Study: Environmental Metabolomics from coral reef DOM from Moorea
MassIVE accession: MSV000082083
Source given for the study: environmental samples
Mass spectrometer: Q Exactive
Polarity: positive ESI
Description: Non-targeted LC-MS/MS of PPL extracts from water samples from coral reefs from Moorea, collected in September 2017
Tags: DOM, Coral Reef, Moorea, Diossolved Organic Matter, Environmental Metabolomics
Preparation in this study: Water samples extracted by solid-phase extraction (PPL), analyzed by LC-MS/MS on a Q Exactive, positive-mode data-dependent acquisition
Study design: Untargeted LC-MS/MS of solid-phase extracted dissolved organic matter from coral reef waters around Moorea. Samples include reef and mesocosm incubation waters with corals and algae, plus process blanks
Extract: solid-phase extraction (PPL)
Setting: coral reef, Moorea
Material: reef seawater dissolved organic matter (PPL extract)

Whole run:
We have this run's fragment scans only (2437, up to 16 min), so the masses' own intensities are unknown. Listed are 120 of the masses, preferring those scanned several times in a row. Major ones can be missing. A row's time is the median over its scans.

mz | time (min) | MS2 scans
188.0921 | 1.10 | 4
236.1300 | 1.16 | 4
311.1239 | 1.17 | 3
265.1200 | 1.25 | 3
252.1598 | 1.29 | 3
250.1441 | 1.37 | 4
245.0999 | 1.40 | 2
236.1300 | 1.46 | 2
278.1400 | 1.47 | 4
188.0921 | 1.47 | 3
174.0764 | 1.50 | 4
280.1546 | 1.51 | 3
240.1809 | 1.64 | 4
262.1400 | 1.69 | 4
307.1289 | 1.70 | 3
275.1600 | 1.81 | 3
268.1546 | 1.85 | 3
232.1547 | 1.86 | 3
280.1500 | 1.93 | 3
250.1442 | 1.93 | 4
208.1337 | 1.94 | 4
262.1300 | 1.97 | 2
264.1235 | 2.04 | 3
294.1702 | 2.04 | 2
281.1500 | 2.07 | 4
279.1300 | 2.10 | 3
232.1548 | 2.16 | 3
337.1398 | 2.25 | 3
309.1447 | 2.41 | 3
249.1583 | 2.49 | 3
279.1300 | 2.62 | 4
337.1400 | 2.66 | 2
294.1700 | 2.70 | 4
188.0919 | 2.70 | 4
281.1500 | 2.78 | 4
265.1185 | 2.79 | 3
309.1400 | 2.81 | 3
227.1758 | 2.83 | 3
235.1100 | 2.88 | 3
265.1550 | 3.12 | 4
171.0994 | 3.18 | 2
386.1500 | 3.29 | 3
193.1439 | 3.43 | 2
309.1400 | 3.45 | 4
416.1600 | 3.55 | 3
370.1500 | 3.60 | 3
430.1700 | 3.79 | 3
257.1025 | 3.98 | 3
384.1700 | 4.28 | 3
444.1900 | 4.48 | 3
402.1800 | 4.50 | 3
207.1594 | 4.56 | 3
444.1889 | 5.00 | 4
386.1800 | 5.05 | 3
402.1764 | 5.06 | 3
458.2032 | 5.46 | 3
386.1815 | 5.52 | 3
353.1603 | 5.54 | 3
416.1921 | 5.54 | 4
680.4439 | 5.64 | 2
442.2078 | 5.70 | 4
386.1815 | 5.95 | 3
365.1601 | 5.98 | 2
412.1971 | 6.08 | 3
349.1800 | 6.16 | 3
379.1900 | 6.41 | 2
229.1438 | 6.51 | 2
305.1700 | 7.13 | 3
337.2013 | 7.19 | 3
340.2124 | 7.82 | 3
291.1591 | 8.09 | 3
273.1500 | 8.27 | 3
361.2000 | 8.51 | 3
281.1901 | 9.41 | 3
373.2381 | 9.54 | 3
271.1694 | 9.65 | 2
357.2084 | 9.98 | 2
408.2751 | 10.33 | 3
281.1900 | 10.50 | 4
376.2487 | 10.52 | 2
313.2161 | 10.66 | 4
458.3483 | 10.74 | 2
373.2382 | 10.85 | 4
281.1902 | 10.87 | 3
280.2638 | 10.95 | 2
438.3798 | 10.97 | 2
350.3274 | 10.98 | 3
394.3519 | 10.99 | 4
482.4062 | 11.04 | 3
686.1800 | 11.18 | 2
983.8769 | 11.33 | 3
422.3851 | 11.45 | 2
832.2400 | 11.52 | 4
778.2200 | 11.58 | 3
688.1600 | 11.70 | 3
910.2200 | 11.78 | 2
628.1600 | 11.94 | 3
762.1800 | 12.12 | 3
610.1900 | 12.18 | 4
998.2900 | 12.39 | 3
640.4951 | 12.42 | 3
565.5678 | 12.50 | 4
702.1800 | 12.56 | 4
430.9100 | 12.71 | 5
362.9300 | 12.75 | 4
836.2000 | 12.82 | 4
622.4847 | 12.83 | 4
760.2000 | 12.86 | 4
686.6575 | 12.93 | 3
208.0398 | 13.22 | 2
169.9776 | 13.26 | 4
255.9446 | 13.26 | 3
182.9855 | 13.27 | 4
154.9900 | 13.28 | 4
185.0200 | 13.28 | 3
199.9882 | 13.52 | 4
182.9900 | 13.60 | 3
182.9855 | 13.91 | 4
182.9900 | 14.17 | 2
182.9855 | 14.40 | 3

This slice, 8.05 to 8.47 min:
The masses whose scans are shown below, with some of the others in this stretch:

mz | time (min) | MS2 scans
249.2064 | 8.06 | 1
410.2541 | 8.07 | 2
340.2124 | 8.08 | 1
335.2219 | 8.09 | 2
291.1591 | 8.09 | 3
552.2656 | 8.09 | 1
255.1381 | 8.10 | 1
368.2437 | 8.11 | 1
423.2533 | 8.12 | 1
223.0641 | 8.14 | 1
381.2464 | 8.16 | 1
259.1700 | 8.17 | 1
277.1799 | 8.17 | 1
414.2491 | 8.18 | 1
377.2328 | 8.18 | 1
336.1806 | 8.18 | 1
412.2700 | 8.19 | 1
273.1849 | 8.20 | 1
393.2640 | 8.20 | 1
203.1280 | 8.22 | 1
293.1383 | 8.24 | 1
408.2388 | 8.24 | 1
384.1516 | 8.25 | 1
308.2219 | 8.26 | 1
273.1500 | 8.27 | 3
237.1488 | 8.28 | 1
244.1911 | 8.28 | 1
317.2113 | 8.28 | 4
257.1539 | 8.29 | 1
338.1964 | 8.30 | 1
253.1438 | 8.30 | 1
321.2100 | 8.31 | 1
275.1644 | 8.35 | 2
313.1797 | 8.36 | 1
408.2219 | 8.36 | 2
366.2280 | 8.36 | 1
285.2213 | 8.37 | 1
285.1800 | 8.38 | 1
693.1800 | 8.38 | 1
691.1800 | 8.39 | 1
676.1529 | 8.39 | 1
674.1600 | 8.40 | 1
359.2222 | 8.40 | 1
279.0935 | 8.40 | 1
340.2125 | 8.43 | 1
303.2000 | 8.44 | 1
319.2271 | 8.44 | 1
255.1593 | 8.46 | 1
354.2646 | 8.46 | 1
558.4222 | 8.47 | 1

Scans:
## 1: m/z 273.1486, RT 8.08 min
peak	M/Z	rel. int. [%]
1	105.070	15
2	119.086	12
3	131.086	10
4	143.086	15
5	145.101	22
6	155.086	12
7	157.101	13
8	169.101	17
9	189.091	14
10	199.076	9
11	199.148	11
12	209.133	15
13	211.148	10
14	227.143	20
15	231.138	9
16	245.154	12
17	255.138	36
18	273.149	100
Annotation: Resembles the [M+H-H2O]+ spectrum of parthenolide (C=C1C(=O)OC2C1CCC(C)=CCCC1(C)OC21, m/z 231.1380); the precursor differs by +C2H2O. That gives C17H21O3+. The link is tentative.
Fragment ions: 105.070: C8H9+; 119.086: C9H11+; 131.086: C10H11+; 143.086: C11H11+; 155.086: C12H11+; 157.101: C12H13+; 169.101: C13H13+; 189.091: C12H13O2+ (C5H8O lost); 199.076: C13H11O2+ (C4H10O lost); 227.143: C16H19O+ (CH2O2 lost); 231.138: C15H19O2+ (C2H2O lost); 245.154: C16H21O2+ (CO lost); 255.138: C17H19O2+ (H2O lost); 273.149: C17H21O3+ precursor

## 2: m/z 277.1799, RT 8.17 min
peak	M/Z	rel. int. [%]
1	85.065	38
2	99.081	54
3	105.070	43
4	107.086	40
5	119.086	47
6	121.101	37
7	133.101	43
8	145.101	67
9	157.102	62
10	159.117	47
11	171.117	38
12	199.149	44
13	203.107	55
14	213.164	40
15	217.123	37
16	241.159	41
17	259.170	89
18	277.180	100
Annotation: Level 3: related to the [M+H]+ ion of (5alpha)-Estrane-3,17-dione, CC12CCC3C4CCC(=O)CC4CCC3C1CCC2=O, with +O -CH2 (+1.9793 Da). Ion C17H25O3+, neutral C17H24O3. The link is tentative.
Fragment ions: 105.070: C8H9+; 107.086: C8H11+; 119.086: C9H11+; 121.101: C9H13+; 133.101: C10H13+; 157.102: C12H13+; 159.117: C12H15+; 171.117: C13H15+; 199.149: C15H19+ (C2H6O3 lost); 213.164: C16H21+ (CH2O2 + H2O lost); 241.159: C17H21O+ (2 H2O lost); 259.170: C17H23O2+ (H2O lost); 277.180: C17H25O3+ precursor

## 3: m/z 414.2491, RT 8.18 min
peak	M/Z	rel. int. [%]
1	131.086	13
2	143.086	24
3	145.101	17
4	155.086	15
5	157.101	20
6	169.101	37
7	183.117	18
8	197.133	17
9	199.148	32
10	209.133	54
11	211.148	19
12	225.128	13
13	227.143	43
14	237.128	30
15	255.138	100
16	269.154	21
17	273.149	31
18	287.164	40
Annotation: Ion C21H36NO7+, likely [M+NH4]+ of C21H32O7; structure open. Confidence 0.99.
Fragment ions: 131.086: C10H11+; 143.086: C11H11+; 155.086: C12H11+; 157.101: C12H13+; 169.101: C13H13+; 183.117: C14H15+; 197.133: C15H17+; 199.148: C15H19+; 209.133: C16H17+; 211.148: C16H19+; 225.128: C16H17O+; 227.143: C16H19O+; 269.154: C18H21O2+; 287.164: C18H23O3+

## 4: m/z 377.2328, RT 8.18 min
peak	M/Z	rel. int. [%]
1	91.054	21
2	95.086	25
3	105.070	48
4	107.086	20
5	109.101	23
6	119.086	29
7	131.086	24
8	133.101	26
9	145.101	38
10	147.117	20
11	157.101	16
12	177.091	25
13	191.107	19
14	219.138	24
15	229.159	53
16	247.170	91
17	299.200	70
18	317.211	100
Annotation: Composition C22H33O5+; not identified further. Confidence 1.00.
Fragment ions: 91.054: C7H7+; 95.086: C7H11+; 105.070: C8H9+; 107.086: C8H11+; 109.101: C8H13+; 119.086: C9H11+; 131.086: C10H11+; 133.101: C10H13+; 147.117: C11H15+; 157.101: C12H13+; 177.091: C11H13O2+; 191.107: C12H15O2+; 219.138: C14H19O2+; 229.159: C16H21O+; 247.170: C16H23O2+; 299.200: C20H27O2+ (C2H6O3 lost); 317.211: C20H29O3+ (C2H4O2 lost)

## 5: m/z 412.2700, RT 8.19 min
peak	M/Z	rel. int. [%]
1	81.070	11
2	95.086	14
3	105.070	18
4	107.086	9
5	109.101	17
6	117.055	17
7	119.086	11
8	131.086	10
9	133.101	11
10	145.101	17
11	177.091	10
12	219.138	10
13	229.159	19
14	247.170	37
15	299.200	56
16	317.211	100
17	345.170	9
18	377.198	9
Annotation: Ion C22H38NO6+, likely [M+NH4]+ of C22H34O6; structure open. Confidence 0.99. Likely class: Prenol lipids.
Fragment ions: 81.070: C6H9+; 95.086: C7H11+; 105.070: C8H9+; 107.086: C8H11+; 109.101: C8H13+; 117.055: C5H9O3+; 119.086: C9H11+; 131.086: C10H11+; 133.101: C10H13+; 177.091: C11H13O2+; 219.138: C14H19O2+; 247.170: C16H23O2+; 299.200: C20H27O2+; 317.211: C20H29O3+

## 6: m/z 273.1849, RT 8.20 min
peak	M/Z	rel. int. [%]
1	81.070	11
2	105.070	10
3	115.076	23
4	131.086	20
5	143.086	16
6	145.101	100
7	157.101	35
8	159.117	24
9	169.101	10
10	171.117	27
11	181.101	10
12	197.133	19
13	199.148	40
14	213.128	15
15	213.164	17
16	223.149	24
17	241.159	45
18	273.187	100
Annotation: Composition C18H25O2+; not identified further. Confidence 0.96.
Fragment ions: 81.070: C6H9+; 105.070: C8H9+; 115.076: C6H11O2+; 131.086: C10H11+; 143.086: C11H11+; 157.101: C12H13+; 159.117: C12H15+; 169.101: C13H13+; 171.117: C13H15+; 197.133: C15H17+ (C3H8O2 lost); 199.148: C15H19+ (C3H6O2 lost); 213.128: C15H17O+ (C3H8O lost); 213.164: C16H21+ (C2H4O2 lost); 223.149: C17H19+; 241.159: C17H21O+ (CH4O lost); 273.187: C18H25O2+ precursor

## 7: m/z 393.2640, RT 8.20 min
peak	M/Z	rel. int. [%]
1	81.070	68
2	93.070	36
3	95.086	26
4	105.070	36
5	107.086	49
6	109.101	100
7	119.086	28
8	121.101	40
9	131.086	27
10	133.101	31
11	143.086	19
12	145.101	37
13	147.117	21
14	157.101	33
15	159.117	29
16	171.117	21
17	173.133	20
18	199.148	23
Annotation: Ion C23H37O5+, likely [M+H]+ of C23H36O5; structure open. Confidence 0.95.
Fragment ions: 81.070: C6H9+; 93.070: C7H9+; 95.086: C7H11+; 105.070: C8H9+; 107.086: C8H11+; 109.101: C8H13+; 119.086: C9H11+; 121.101: C9H13+; 131.086: C10H11+; 133.101: C10H13+; 143.086: C11H11+; 147.117: C11H15+; 157.101: C12H13+; 159.117: C12H15+; 171.117: C13H15+; 173.133: C13H17+; 199.148: C15H19+

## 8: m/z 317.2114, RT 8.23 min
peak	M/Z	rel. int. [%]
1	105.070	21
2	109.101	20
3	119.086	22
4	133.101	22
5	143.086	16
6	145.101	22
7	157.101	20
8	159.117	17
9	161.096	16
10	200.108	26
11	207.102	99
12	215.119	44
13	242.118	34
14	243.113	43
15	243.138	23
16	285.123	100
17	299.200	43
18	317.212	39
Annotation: Ion C20H29O3+, likely [M+H]+ of C20H28O3; structure open. Confidence 0.85.
Fragment ions: 105.070: C8H9+; 109.101: C8H13+; 119.086: C9H11+; 133.101: C10H13+; 143.086: C11H11+; 157.101: C12H13+; 159.117: C12H15+; 161.096: C11H13O+; 207.102: C12H15O3+; 243.138: C16H19O2+ (C4H10O lost); 317.212: C20H29O3+ precursor

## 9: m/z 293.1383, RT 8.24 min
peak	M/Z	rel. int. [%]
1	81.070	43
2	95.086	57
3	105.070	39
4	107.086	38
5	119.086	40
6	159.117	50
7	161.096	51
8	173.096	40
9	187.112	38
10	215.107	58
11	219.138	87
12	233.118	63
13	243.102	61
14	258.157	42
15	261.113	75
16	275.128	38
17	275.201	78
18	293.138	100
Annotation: Composition C16H21O5+; not identified further. Confidence 1.00.
Fragment ions: 81.070: C6H9+; 95.086: C7H11+; 105.070: C8H9+; 107.086: C8H11+; 119.086: C9H11+; 159.117: C12H15+; 161.096: C11H13O+; 173.096: C12H13O+; 187.112: C13H15O+; 215.107: C14H15O2+ (C2H6O3 lost); 219.138: C14H19O2+ (C2H2O3 lost); 233.118: C14H17O3+ (C2H4O2 lost); 243.102: C15H15O3+; 261.113: C15H17O4+ (CH4O lost); 275.128: C16H19O4+ (H2O lost); 293.138: C16H21O5+ precursor

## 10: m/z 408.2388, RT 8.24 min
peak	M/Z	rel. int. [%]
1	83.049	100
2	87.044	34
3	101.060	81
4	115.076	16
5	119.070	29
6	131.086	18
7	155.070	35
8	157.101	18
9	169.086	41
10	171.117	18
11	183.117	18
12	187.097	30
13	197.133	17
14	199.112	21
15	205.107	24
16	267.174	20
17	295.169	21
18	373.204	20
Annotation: Ion C22H34NO6+, likely [M+NH4]+ of C22H30O6; structure open. Confidence 0.98.
Fragment ions: 83.049: C5H7O+; 87.044: C4H7O2+; 101.060: C5H9O2+; 115.076: C6H11O2+; 119.070: C5H11O3+; 131.086: C10H11+; 155.070: C8H11O3+; 157.101: C12H13+; 169.086: C9H13O3+; 171.117: C13H15+; 183.117: C14H15+; 187.097: C9H15O4+; 197.133: C15H17+; 199.112: C14H15O+; 205.107: C9H17O5+; 267.174: C19H23O+; 295.169: C20H23O2+

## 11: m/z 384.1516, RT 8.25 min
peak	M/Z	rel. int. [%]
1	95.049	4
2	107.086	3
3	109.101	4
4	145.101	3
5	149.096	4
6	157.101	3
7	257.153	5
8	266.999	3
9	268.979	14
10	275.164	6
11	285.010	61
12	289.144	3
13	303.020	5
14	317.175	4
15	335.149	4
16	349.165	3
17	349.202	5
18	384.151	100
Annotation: Reads as siloxane background ion. Confidence 0.95.

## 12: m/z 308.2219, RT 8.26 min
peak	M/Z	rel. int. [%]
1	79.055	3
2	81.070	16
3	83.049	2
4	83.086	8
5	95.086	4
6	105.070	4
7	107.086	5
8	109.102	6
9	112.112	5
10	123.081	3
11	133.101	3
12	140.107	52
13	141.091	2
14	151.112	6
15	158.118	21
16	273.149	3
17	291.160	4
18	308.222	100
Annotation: Best ion formula, uncertain: C18H30NO3+. Confidence 0.81.
Fragment ions: 79.055: C6H7+; 81.070: C6H9+; 83.049: C5H7O+; 83.086: C6H11+; 95.086: C7H11+; 105.070: C8H9+; 107.086: C8H11+; 109.102: C8H13+; 112.112: C7H14N+; 123.081: C8H11O+; 133.101: C10H13+; 140.107: C8H14NO+; 141.091: C8H13O2+; 151.112: C10H15O+; 158.118: C8H16NO2+; 308.222: C18H30NO3+ precursor

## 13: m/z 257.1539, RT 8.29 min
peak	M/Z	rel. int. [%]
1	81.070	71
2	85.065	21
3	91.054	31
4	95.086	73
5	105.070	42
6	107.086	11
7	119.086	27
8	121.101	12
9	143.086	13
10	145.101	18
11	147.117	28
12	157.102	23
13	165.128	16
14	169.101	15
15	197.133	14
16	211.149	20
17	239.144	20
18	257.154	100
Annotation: Composition C17H21O2+; not identified further. Confidence 1.00.
Fragment ions: 81.070: C6H9+; 85.065: C5H9O+; 91.054: C7H7+; 95.086: C7H11+; 105.070: C8H9+; 107.086: C8H11+; 119.086: C9H11+; 121.101: C9H13+; 143.086: C11H11+; 147.117: C11H15+; 157.102: C12H13+; 165.128: C11H17O+ (C6H4O lost); 169.101: C13H13+ (C4H8O2 lost); 197.133: C15H17+ (C2H4O2 lost); 211.149: C16H19+ (CH2O2 lost); 239.144: C17H19O+ (H2O lost); 257.154: C17H21O2+ precursor

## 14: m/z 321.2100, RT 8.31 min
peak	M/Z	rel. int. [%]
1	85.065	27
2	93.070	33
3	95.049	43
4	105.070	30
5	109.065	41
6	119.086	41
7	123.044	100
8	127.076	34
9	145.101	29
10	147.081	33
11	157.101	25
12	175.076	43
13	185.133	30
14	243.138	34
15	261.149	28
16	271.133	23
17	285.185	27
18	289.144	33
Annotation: Ranked ion formulas (unconfirmed): C16H33O4S+, score 0.87. The first would be C16H32O4S as [M+H]+. Under C16H33O4S+: peaks explained: 185.133 C14H17+, 157.101 C12H13+, 147.081 C10H11O+, 127.076 C7H11O2+, 123.044 C7H7O2+, 119.086 C9H11+, 109.065 C7H9O+, 105.070 C8H9+, 95.049 C6H7O+, 93.070 C7H9+, 85.065 C5H9O+. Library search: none.

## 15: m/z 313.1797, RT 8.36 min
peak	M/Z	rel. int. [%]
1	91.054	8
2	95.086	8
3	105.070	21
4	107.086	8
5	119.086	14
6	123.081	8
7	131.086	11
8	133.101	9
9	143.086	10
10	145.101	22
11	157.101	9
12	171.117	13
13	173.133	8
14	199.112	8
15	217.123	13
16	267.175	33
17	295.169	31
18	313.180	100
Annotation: Composition C20H25O3+; not identified further. Confidence 1.00.
Fragment ions: 91.054: C7H7+; 95.086: C7H11+; 105.070: C8H9+; 107.086: C8H11+; 119.086: C9H11+; 123.081: C8H11O+; 131.086: C10H11+; 133.101: C10H13+; 143.086: C11H11+; 157.101: C12H13+; 171.117: C13H15+; 173.133: C13H17+; 199.112: C14H15O+; 217.123: C14H17O2+ (C6H8O lost); 267.175: C19H23O+ (CH2O2 lost); 295.169: C20H23O2+ (H2O lost); 313.180: C20H25O3+ precursor

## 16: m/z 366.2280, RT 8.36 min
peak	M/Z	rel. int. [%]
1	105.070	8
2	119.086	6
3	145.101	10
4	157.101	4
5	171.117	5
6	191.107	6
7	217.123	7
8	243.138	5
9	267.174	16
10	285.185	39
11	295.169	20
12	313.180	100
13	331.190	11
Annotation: Ion C20H32NO5+, likely [M+NH4]+ of C20H28O5; structure open. Confidence 1.00.
Fragment ions: 105.070: C8H9+; 119.086: C9H11+; 157.101: C12H13+; 171.117: C13H15+; 191.107: C12H15O2+; 217.123: C14H17O2+; 267.174: C19H23O+; 285.185: C19H25O2+; 295.169: C20H23O2+; 313.180: C20H25O3+ (2 H2O + NH3 lost); 331.190: C20H27O4+ (H2O + NH3 lost)

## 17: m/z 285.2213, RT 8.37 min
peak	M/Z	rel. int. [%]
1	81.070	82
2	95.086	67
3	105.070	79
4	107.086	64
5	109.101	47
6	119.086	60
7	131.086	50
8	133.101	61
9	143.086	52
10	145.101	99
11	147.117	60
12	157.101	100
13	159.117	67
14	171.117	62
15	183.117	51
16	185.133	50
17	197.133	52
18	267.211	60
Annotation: Composition C20H29O+; not identified further. Confidence 1.00.
Fragment ions: 81.070: C6H9+; 95.086: C7H11+; 105.070: C8H9+; 107.086: C8H11+; 109.101: C8H13+; 119.086: C9H11+; 131.086: C10H11+; 133.101: C10H13+; 143.086: C11H11+; 147.117: C11H15+; 157.101: C12H13+; 159.117: C12H15+; 171.117: C13H15+; 183.117: C14H15+; 185.133: C14H17+; 197.133: C15H17+ (C5H12O lost); 267.211: C20H27+ (H2O lost)

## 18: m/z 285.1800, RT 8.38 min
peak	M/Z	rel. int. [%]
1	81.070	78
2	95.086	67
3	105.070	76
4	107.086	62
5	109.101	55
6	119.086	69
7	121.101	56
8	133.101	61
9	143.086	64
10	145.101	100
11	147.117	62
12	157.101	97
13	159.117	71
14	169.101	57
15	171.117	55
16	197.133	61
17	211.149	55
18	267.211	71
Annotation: By mass alone: 147.117 C11H15+, 133.101 C10H13+, 121.101 C9H13+, 119.086 C9H11+, 109.101 C8H13+, 107.086 C8H11+, 105.070 C8H9+, 95.086 C7H11+, 81.070 C6H9+. No formula scored well. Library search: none.

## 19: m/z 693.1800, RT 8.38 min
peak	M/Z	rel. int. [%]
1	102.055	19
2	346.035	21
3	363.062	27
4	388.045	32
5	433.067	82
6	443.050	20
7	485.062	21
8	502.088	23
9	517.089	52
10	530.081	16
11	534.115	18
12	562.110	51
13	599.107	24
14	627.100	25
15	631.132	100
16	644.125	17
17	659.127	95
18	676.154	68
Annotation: Precursor loses NH3 to 676.154. By mass alone: 102.055 C4H8NO2+. No formula scored well. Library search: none.

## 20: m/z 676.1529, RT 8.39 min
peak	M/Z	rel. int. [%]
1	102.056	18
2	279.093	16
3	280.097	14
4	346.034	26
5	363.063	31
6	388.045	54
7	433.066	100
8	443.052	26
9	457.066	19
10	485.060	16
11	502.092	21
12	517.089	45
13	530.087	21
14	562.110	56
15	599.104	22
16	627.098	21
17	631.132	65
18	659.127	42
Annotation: Precursor loses NH3 to 659.127, CH3NO to 631.132. By mass alone: 102.056 C4H8NO2+. No formula scored well. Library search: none.

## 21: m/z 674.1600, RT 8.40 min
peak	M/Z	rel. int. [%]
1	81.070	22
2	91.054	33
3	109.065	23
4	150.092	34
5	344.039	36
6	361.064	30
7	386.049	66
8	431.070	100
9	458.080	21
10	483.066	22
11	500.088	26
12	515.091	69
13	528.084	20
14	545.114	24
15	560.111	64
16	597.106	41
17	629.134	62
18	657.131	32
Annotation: By mass alone: 150.092 C9H12NO+, 109.065 C7H9O+, 91.054 C7H7+, 81.070 C6H9+. No formula scored well. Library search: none.

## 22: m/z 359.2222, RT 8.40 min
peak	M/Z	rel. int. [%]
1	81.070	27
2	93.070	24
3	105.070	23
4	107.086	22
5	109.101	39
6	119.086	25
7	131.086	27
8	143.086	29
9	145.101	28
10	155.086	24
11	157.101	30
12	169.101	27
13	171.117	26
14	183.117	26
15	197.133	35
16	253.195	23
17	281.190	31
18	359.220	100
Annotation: Composition C22H31O4+; not identified further. Confidence 1.00.
Fragment ions: 81.070: C6H9+; 93.070: C7H9+; 105.070: C8H9+; 107.086: C8H11+; 109.101: C8H13+; 119.086: C9H11+; 131.086: C10H11+; 143.086: C11H11+; 155.086: C12H11+; 157.101: C12H13+; 169.101: C13H13+; 171.117: C13H15+; 183.117: C14H15+; 197.133: C15H17+; 253.195: C19H25+; 281.190: C20H25O+ (C2H6O3 lost); 359.220: C22H31O4+ precursor

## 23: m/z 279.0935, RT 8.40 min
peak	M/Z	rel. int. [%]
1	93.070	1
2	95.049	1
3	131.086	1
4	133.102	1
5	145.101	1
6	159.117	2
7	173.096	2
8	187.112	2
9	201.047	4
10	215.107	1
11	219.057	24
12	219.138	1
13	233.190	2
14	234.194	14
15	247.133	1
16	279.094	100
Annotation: Best ion formula, uncertain: C18H16OP+. A better scan would help confirm this.

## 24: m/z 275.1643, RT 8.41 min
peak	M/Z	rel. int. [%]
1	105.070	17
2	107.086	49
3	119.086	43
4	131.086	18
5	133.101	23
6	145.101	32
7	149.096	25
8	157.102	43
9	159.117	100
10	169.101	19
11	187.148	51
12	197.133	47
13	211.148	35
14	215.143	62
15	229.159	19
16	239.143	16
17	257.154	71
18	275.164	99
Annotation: Composition C17H23O3+; not identified further. Confidence 1.00.
Fragment ions: 105.070: C8H9+; 107.086: C8H11+; 119.086: C9H11+; 131.086: C10H11+; 133.101: C10H13+; 149.096: C10H13O+; 157.102: C12H13+; 159.117: C12H15+; 169.101: C13H13+; 187.148: C14H19+ (C3H4O3 lost); 197.133: C15H17+ (C2H6O3 lost); 211.148: C16H19+ (CH2O2 + H2O lost); 215.143: C15H19O+ (C2H4O2 lost); 229.159: C16H21O+ (CH2O2 lost); 239.143: C17H19O+ (2 H2O lost); 257.154: C17H21O2+ (H2O lost); 275.164: C17H23O3+ precursor

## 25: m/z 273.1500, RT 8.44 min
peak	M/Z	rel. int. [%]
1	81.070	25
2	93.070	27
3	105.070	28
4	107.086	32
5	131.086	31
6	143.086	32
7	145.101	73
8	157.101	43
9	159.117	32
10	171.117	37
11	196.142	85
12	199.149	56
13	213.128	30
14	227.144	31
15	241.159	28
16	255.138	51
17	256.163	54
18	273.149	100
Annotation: Composition C17H21O3+; not identified further. A better scan would help confirm this. Confidence 0.92.
Fragment ions: 81.070: C6H9+; 93.070: C7H9+; 105.070: C8H9+; 107.086: C8H11+; 131.086: C10H11+; 143.086: C11H11+; 157.101: C12H13+; 159.117: C12H15+; 171.117: C13H15+; 199.149: C15H19+ (C2H2O3 lost); 213.128: C15H17O+ (C2H4O2 lost); 227.144: C16H19O+ (CH2O2 lost); 255.138: C17H19O2+ (H2O lost); 273.149: C17H21O3+ precursor

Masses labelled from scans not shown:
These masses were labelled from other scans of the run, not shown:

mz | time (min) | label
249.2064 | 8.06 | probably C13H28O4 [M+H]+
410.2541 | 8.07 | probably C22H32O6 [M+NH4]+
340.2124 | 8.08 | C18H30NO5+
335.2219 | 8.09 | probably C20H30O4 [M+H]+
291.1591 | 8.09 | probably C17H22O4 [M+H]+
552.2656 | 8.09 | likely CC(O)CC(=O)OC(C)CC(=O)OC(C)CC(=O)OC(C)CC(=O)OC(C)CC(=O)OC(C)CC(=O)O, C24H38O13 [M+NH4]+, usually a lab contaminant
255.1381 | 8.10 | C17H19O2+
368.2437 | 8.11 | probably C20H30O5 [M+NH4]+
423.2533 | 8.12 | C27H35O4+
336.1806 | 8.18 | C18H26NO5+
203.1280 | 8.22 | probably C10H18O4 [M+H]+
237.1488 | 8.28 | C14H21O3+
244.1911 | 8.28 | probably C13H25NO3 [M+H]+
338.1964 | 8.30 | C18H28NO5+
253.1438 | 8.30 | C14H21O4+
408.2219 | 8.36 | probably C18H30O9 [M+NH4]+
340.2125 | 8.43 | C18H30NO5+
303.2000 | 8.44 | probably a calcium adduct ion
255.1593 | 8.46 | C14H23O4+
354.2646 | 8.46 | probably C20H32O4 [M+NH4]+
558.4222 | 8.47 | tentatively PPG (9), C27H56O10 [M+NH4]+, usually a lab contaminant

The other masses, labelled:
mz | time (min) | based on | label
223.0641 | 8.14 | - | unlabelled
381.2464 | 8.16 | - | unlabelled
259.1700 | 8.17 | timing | probably [M+H-H2O]+ of the molecule that gives 277.1799 (C17H24O3)
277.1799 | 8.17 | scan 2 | probably C17H24O3 [M+H]+
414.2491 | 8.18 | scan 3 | probably C21H32O7 [M+NH4]+
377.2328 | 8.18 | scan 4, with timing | probably [M+H-H2O]+ of the molecule that gives 412.2700 (C22H34O6)
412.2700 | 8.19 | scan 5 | probably C22H34O6 [M+NH4]+
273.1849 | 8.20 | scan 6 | C18H25O2+
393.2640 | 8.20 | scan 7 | probably C23H36O5 [M+H]+
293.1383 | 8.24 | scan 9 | C16H21O5+
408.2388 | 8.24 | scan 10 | probably C22H30O6 [M+NH4]+
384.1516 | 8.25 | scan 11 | probably a siloxane background ion
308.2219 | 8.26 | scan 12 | tentatively C18H30NO3+
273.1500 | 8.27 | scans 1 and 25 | C17H21O3+
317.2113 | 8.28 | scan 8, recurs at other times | probably C20H28O3 [M+H]+ (perhaps background, or a peak's tail)
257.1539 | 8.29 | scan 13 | C17H21O2+
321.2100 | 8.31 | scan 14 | unlabelled
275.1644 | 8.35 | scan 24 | C17H23O3+
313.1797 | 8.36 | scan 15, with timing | probably [M+H-2H2O]+ of the molecule that gives 366.2280 (C20H28O5)
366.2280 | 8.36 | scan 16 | probably C20H28O5 [M+NH4]+
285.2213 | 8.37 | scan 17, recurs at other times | C20H29O+ (perhaps background, or a peak's tail)
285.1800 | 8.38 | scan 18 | unlabelled
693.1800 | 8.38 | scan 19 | unlabelled
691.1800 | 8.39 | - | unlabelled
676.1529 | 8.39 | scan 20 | unlabelled
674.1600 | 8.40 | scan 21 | unlabelled
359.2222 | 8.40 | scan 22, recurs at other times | C22H31O4+ (perhaps background, or a peak's tail)
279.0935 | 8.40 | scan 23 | tentatively C18H16OP+
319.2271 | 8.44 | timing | probably [M+H-H2O]+ of the molecule that gives 354.2646 (C20H32O4)

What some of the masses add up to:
- At 8.17 min, 2 masses probably come from one molecule, C17H24O3: 277.1799 [M+H]+ and 259.1700 [M+H-H2O]+.
- At 8.19 min, 2 masses probably come from one molecule, C22H34O6: 412.2700 [M+NH4]+ and 377.2328 [M+H-H2O]+.
- At 8.36 min, 2 masses probably come from one molecule, C20H28O5: 366.2280 [M+NH4]+ and 313.1797 [M+H-2H2O]+.
- At 8.46 min, 2 masses probably come from one molecule, C20H32O4: 354.2646 [M+NH4]+ and 319.2271 [M+H-H2O]+.